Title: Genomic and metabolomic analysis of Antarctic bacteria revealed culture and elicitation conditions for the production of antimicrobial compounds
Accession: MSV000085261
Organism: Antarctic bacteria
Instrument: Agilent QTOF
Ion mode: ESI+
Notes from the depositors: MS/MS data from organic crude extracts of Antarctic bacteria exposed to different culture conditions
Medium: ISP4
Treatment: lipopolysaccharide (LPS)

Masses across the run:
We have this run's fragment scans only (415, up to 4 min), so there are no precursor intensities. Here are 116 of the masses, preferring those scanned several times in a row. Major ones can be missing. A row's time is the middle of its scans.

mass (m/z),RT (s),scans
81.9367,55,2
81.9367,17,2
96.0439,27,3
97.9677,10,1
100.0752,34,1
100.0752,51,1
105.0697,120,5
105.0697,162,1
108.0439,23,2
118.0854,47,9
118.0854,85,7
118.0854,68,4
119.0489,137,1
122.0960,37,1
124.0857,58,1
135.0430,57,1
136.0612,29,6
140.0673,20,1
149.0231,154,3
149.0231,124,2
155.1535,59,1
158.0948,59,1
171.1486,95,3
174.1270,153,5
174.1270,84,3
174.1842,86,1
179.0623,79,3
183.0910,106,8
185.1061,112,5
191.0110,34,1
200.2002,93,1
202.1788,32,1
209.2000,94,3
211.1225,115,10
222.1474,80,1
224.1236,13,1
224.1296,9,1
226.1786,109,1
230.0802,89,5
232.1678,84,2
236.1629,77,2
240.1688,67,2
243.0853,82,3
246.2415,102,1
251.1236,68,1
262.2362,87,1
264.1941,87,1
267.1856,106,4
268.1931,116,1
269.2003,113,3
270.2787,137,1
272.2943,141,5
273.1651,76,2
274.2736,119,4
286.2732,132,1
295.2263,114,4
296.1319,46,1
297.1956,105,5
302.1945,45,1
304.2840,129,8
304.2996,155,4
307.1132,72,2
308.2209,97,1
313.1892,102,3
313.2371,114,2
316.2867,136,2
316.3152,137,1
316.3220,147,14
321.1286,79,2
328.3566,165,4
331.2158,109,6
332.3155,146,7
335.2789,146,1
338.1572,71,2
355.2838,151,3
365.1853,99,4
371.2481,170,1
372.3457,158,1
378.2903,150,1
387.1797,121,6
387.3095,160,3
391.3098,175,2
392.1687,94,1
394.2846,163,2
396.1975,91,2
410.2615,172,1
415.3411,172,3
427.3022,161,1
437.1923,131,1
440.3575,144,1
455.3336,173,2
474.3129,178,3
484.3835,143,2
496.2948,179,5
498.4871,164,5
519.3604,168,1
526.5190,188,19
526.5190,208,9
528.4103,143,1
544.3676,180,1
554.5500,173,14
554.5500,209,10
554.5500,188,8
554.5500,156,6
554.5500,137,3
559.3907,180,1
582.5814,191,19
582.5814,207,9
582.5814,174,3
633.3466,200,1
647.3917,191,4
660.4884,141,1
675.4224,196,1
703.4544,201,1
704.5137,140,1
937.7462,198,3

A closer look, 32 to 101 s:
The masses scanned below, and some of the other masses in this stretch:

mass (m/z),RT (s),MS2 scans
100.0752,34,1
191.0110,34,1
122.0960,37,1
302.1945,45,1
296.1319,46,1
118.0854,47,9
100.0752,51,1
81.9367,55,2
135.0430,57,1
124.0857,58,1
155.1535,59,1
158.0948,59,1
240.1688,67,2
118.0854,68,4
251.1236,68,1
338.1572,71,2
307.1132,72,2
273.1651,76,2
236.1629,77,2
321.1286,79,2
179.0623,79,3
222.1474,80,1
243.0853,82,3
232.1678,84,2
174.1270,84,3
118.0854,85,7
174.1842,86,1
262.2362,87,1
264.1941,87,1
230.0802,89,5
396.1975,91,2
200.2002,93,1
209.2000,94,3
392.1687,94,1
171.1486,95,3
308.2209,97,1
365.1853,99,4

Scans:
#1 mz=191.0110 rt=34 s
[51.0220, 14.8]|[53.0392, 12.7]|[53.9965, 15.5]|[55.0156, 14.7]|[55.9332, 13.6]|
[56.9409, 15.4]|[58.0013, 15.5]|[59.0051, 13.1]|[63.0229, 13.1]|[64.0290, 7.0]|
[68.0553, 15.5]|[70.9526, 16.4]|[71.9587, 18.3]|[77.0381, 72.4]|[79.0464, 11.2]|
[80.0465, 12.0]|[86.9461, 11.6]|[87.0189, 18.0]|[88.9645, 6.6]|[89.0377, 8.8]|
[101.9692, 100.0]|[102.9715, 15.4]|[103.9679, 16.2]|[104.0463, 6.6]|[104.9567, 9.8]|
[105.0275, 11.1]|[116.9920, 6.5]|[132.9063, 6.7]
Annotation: Small ions: 63.0229 C5H3+, 53.0392 C4H5+.

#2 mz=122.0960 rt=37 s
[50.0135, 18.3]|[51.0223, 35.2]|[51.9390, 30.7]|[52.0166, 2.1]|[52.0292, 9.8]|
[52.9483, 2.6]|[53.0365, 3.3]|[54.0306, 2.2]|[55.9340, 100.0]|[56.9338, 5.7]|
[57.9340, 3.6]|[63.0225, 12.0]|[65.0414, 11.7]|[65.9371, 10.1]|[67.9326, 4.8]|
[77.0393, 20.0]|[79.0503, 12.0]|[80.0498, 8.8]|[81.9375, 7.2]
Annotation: Ion formula C8H12N+; adduct and structure open. Some main peaks are unassigned, so the spectrum may be mixed.

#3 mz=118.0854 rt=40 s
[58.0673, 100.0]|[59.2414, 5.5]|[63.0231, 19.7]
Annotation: Ion formula C5H12NO2+; adduct and structure open. This scan alone may not settle the call. Some main peaks are unassigned, so the spectrum may be mixed.

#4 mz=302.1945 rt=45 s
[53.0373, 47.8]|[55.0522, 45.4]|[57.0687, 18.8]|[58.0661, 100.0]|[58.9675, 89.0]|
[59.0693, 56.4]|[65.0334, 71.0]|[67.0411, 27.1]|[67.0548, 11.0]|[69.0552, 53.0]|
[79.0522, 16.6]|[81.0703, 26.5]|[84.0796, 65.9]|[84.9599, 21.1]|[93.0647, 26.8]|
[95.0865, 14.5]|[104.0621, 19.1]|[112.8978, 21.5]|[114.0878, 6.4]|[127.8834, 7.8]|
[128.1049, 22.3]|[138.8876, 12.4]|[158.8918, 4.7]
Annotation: Ion formula probably C15H28NO5+. This scan alone may not settle the call.

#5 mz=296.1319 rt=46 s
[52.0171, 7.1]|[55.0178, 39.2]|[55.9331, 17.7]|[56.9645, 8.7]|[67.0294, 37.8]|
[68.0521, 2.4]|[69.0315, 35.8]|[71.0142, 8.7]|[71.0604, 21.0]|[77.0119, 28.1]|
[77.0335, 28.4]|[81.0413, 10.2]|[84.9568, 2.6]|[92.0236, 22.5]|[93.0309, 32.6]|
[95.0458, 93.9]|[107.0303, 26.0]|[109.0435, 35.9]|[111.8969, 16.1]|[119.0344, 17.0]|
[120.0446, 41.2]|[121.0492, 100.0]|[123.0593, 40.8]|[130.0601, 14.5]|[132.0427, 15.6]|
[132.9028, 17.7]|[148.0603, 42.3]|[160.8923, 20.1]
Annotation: [M+H]+ of C12H17N5O4, probably N6,N6-Dimethyladenosine, CN(C)c1ncnc2c1ncn2C1OC(CO)C(O)C1O. This scan alone may not settle the call. (p = 0.73).
Peak assignments: m/z 130.0601 C4H8N3O2+ | m/z 120.0446 C7H6NO+ | m/z 92.0236 C4H2N3+ | m/z 77.0119 C4HN2+ | m/z 71.0604 C3H7N2+ | m/z 67.0294 C3H3N2+ | m/z 55.0178 C3H3O+ | m/z 52.0171 C3H2N+
Candidates for C12H17N5O4 [M+H]+, with the chance of each: N6,N6-Dimethyladenosine, CN(C)c1ncnc2c1ncn2C1OC(CO)C(O)C1O (0.73) | not listed (0.27)

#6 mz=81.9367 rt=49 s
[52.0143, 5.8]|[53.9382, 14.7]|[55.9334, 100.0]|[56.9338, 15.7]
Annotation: Likely inorganic or metal-containing ion. (p = 0.80)

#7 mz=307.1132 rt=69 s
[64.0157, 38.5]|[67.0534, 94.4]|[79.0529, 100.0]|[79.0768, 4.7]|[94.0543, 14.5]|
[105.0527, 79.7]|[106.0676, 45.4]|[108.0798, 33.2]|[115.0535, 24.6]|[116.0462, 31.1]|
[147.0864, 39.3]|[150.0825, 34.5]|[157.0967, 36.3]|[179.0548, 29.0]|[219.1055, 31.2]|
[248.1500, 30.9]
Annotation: Small ions: 105.0527 C4H9O3+. Formula candidates: C12H23N2O3S2+, score 0.12.

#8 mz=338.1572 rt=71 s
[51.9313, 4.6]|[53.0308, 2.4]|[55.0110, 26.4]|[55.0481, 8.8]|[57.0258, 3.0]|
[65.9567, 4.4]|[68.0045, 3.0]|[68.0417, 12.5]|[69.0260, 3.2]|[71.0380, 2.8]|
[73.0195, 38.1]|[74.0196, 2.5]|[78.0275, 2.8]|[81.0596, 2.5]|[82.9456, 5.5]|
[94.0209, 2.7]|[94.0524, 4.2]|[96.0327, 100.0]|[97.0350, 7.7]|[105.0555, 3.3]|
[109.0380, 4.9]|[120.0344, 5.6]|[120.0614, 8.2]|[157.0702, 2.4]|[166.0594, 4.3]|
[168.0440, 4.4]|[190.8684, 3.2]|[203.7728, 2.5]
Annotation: Ion formula probably C17H24NO6+. This scan alone may not settle the call. Some main peaks are unassigned, so the spectrum may be mixed.

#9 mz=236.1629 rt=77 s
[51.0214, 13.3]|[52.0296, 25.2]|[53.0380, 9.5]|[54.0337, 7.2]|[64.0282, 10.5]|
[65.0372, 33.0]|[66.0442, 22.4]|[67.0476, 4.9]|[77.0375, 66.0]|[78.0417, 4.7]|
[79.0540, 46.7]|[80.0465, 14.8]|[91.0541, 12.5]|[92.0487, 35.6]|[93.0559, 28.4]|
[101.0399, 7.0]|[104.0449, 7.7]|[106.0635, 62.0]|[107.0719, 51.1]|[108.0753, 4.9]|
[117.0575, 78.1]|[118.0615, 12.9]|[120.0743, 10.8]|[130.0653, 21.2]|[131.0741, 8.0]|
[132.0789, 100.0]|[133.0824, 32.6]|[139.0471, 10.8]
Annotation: Likely formula C14H21NO2 ([M+H]+, ion C14H22NO2+). (p = 0.89).
Peak assignments: m/z 132.0789 C9H10N+ | m/z 106.0635 C7H8N+ | m/z 101.0399 C8H5+ | m/z 92.0487 C6H6N+ | m/z 91.0541 C7H7+ | m/z 79.0540 C6H7+ | m/z 77.0375 C6H5+ | m/z 65.0372 C5H5+ | m/z 53.0380 C4H5+ | m/z 51.0214 C4H3+

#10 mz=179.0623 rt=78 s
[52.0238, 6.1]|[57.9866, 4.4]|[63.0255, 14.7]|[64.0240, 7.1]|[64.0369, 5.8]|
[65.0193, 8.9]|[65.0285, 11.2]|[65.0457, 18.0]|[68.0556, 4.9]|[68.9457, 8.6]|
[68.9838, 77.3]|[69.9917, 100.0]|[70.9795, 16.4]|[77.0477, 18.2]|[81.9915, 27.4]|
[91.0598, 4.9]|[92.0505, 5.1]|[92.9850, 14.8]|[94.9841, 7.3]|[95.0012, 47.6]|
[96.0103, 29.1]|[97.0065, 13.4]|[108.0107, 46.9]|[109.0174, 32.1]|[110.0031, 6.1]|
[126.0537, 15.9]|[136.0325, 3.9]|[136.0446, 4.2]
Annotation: Ion formula probably C9H11N2S+. This scan alone may not settle the call. Some main peaks are unassigned, so the spectrum may be mixed.

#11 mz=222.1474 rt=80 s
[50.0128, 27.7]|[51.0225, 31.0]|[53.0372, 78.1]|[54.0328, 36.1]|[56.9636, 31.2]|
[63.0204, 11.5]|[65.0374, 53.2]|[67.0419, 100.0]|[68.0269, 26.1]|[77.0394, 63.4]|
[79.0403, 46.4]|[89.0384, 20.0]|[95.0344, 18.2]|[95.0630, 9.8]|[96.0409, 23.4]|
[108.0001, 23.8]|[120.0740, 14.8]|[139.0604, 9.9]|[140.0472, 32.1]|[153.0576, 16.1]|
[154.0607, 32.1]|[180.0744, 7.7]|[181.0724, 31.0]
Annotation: Ion formula C13H20NO2+; adduct and structure open. This scan alone may not settle the call. (p = 0.97).
Peak assignments: m/z 89.0384 C7H5+ | m/z 77.0394 C6H5+ | m/z 65.0374 C5H5+ | m/z 54.0328 C3H4N+ | m/z 53.0372 C4H5+ | m/z 51.0225 C4H3+

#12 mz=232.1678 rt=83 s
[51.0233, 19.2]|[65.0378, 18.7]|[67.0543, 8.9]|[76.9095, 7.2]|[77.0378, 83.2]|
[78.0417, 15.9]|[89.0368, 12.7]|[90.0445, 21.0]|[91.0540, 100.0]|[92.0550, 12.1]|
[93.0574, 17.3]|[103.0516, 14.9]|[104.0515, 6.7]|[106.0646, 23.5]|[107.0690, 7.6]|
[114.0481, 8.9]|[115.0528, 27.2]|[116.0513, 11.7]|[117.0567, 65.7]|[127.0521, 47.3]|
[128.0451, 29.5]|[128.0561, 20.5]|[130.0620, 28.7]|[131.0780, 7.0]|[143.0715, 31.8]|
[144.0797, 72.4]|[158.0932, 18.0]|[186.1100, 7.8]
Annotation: Formula candidates: C15H22NO+, score 0.68. If right, neutral C15H21NO, [M+H]+. If C15H22NO+: assigned ions: 144.0797 C10H10N+, 115.0528 C9H7+, 106.0646 C7H8N+, 91.0540 C7H7+, 89.0368 C7H5+, 77.0378 C6H5+, 67.0543 C5H7+, 65.0378 C5H5+, 51.0233 C4H3+.

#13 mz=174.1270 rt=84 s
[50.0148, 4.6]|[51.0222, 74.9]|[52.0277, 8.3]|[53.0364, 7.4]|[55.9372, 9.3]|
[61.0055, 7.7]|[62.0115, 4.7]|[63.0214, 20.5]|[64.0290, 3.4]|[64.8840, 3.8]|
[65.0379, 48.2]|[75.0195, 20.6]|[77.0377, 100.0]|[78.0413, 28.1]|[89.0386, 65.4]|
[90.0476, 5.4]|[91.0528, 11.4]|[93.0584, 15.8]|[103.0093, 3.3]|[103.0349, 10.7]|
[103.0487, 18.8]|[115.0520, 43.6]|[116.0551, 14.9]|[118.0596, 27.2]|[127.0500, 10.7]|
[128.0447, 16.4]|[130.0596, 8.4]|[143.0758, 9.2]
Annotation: Likely formula C12H15N ([M+H]+, ion C12H16N+). This scan alone may not settle the call. (p = 0.86).
Peak assignments: m/z 91.0528 C7H7+ loss of C5H9N | m/z 89.0386 C7H5+ loss of C5H11N | m/z 77.0377 C6H5+ loss of C6H11N | m/z 65.0379 C5H5+ | m/z 63.0214 C5H3+ | m/z 51.0222 C4H3+
Candidates for C12H15N [M+H]+, with the chance of each: MPTP, CN1CC=C(c2ccccc2)CC1 (0.25) | 6-phenylhexa-2,3-dien-1-amine, NCC=C=CCCc1ccccc1 (0.09) | 2,2,4-Trimethyl-1,2-dihydroquinoline, CC1=CC(C)(C)Nc2ccccc21 (0.05) | not listed (0.61)

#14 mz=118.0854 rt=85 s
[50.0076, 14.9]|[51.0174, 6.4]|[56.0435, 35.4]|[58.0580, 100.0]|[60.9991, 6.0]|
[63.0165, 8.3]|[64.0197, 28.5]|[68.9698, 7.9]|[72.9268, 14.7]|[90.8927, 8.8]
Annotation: Ion formula probably C5H12NO2+. Some main peaks are unassigned, so the spectrum may be mixed.

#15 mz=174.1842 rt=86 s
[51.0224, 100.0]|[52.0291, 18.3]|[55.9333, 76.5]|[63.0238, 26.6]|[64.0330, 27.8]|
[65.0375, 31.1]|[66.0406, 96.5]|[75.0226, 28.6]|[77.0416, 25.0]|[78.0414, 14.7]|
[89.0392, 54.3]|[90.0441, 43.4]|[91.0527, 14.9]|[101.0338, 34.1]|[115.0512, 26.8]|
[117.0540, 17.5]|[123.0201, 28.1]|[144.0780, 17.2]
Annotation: Ion formula probably C10H24NO+. This scan alone may not settle the call. Some main peaks are unassigned, so the spectrum may be mixed.

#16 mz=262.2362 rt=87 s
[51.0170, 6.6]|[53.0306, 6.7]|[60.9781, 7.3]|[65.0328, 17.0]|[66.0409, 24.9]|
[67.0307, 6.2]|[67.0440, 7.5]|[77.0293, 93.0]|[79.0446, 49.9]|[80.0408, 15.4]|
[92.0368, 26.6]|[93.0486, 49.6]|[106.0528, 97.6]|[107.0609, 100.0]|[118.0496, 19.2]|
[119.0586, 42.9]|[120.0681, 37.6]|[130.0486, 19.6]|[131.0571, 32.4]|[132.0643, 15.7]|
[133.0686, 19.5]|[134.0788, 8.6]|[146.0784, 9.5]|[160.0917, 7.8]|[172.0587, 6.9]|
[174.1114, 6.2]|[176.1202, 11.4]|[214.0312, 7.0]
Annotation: Ion formula probably C14H32NO3+. This scan alone may not settle the call. Some main peaks are unassigned, so the spectrum may be mixed.

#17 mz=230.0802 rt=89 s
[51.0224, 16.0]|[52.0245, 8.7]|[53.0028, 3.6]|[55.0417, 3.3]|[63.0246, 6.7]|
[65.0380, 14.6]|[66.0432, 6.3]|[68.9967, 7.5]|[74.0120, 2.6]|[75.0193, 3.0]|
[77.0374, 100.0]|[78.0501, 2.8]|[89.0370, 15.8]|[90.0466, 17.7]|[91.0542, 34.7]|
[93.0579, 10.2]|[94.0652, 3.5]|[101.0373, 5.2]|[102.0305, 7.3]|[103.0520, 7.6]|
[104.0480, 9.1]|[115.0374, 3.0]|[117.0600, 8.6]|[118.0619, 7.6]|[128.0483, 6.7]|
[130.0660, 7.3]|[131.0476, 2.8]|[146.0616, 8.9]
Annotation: Ion formula probably C13H12NO3+. (p = 0.51).
Peak assignments: m/z 130.0660 C9H8N+ | m/z 128.0483 C9H6N+ | m/z 104.0480 C7H6N+ | m/z 101.0373 C8H5+ | m/z 91.0542 C7H7+ | m/z 89.0370 C7H5+ | m/z 77.0374 C6H5+ | m/z 68.9967 C3HO2+ | m/z 65.0380 C5H5+ | m/z 51.0224 C4H3+

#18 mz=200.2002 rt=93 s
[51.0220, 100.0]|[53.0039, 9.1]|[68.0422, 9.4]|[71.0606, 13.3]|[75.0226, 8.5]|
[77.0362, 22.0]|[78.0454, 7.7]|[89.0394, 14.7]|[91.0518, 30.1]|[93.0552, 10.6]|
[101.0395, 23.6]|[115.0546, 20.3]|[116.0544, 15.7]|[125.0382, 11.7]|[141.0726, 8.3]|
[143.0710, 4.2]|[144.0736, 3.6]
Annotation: Ion formula probably C12H26NO+.

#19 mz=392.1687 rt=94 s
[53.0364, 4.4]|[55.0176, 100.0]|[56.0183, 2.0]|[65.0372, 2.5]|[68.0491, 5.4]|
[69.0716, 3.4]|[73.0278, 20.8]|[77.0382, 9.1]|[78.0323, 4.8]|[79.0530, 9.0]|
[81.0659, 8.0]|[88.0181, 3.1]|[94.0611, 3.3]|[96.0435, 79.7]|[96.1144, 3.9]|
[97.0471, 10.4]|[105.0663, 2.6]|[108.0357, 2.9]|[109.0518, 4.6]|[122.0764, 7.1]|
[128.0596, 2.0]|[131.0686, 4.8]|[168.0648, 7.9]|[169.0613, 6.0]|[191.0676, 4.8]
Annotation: Small ions: 73.0278 C3H5O2+, 55.0176 C3H3O+.

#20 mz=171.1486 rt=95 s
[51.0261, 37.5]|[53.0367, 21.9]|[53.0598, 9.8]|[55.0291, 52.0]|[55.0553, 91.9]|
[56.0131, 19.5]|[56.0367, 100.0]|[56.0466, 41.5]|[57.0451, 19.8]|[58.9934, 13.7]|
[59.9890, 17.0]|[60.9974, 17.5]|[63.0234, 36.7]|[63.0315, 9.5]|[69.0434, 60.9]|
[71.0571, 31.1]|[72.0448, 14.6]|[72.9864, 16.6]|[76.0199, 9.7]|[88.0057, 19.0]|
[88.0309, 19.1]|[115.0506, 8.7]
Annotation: Likely formula C9H18N2O ([M+H]+, ion C9H19N2O+). This scan alone may not settle the call. (p = 0.80).
Peak assignments: m/z 72.0448 C3H6NO+ loss of C6H13N | m/z 69.0434 C3H5N2+ | m/z 63.0234 C5H3+ | m/z 57.0451 C2H5N2+ | m/z 56.0131 C2H2NO+ | m/z 55.0553 C4H7+ | m/z 55.0291 C2H3N2+

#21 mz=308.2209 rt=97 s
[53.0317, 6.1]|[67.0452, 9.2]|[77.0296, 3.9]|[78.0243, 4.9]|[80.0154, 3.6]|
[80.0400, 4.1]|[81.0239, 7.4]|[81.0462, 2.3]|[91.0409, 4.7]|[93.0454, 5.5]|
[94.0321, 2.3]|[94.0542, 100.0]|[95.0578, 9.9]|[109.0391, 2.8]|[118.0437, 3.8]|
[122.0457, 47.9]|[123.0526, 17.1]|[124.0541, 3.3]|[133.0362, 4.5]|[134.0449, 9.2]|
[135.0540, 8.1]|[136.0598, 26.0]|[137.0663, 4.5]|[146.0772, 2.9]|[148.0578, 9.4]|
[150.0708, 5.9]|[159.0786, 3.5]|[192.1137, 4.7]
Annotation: Ion formula C18H30NO3+; adduct and structure open. This scan alone may not settle the call. Some main peaks are unassigned, so the spectrum may be mixed.

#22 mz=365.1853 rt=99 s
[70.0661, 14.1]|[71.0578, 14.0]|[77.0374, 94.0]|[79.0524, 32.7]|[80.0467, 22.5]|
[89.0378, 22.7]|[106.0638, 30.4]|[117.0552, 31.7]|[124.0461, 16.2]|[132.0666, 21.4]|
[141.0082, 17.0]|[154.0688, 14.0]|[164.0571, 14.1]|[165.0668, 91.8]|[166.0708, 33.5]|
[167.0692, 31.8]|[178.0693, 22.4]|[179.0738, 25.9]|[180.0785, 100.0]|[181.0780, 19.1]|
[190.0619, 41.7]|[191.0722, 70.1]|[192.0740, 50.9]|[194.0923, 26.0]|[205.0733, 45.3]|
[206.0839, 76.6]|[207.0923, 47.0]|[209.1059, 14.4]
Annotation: Likely formula C22H24N2O3 ([M+H]+, ion C22H25N2O3+). (p = 0.90).
Peak assignments: m/z 209.1059 C14H13N2+ | m/z 207.0923 C14H11N2+ | m/z 180.0785 C13H10N+ | m/z 167.0692 C9H11O3+ | m/z 165.0668 C8H9N2O2+ | m/z 132.0666 C5H10NO3+ | m/z 117.0552 C5H9O3+ | m/z 106.0638 C7H8N+ | m/z 89.0378 C7H5+ | m/z 79.0524 C6H7+ | m/z 77.0374 C6H5+ | m/z 70.0661 C4H8N+

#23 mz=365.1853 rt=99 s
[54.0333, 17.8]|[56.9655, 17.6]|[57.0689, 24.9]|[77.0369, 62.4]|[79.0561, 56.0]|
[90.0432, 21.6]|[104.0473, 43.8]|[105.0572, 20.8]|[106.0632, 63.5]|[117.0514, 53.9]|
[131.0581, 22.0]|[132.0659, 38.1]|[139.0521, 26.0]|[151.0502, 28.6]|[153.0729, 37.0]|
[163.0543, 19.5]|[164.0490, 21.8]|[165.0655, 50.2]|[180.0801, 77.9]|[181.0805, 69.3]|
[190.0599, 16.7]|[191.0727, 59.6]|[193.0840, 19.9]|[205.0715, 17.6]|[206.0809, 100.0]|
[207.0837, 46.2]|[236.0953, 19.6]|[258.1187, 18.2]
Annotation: Ion formula probably C22H25N2O3+. (p = 0.69).
Peak assignments: m/z 206.0809 C11H12NO3+ | m/z 193.0840 C11H13O3+ | m/z 180.0801 C13H10N+ | m/z 165.0655 C8H9N2O2+ | m/z 163.0543 C13H7+ | m/z 151.0502 C7H7N2O2+ | m/z 139.0521 C11H7+ | m/z 132.0659 C5H10NO3+ | m/z 106.0632 C7H8N+ | m/z 77.0369 C6H5+ | m/z 57.0689 C4H9+ | m/z 54.0333 C3H4N+
Candidates for C22H24N2O3 [M+H]+, with the chance of each: tribuzone, CC(C)(C)C(=O)CCC1C(=O)N(c2ccccc2)N(c2ccccc2)C1=O (0.32) | COC(=O)C1(N=C(c2ccccc2)c2ccccc2)CC(C(C)(C)C)=NO1 (0.04) | COC(=O)C(=CC(=O)C(C)(C)C)NN=C(c1ccccc1)c1ccccc1 (0.03) | not listed (0.61)

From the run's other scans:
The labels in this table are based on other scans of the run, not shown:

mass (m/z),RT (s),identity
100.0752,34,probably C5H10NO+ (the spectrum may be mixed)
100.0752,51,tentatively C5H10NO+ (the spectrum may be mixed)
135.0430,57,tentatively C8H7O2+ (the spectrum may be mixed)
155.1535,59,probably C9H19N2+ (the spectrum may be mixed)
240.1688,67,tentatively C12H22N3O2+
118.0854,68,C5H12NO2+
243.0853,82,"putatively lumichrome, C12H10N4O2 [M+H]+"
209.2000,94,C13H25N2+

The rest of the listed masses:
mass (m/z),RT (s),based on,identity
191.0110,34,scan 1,no label
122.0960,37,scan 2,probably C8H12N+ (the spectrum may be mixed)
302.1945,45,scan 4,tentatively C15H28NO5+
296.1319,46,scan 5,"likely N6,N6-Dimethyladenosine, C12H17N5O4 [M+H]+"
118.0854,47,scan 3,probably C5H12NO2+ (the spectrum may be mixed)
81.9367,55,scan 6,probably an inorganic or metal-containing ion
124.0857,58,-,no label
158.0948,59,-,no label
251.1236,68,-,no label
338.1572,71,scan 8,tentatively C17H24NO6+ (the spectrum may be mixed)
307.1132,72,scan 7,no label
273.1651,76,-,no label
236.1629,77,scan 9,probably C14H21NO2 [M+H]+
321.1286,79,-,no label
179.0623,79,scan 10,tentatively C9H11N2S+ (the spectrum may be mixed)
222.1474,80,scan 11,probably C13H20NO2+
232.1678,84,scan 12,no label
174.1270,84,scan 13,probably C12H15N [M+H]+
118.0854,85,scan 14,tentatively C5H12NO2+ (the spectrum may be mixed)
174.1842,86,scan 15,tentatively C10H24NO+ (the spectrum may be mixed)
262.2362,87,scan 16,tentatively C14H32NO3+ (the spectrum may be mixed)
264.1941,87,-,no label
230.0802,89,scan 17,tentatively C13H12NO3+
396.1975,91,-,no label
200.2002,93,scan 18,tentatively C12H26NO+
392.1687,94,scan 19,no label
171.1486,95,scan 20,probably C9H18N2O [M+H]+
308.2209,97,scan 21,probably C18H30NO3+ (the spectrum may be mixed)
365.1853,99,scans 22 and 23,probably C22H24N2O3 [M+H]+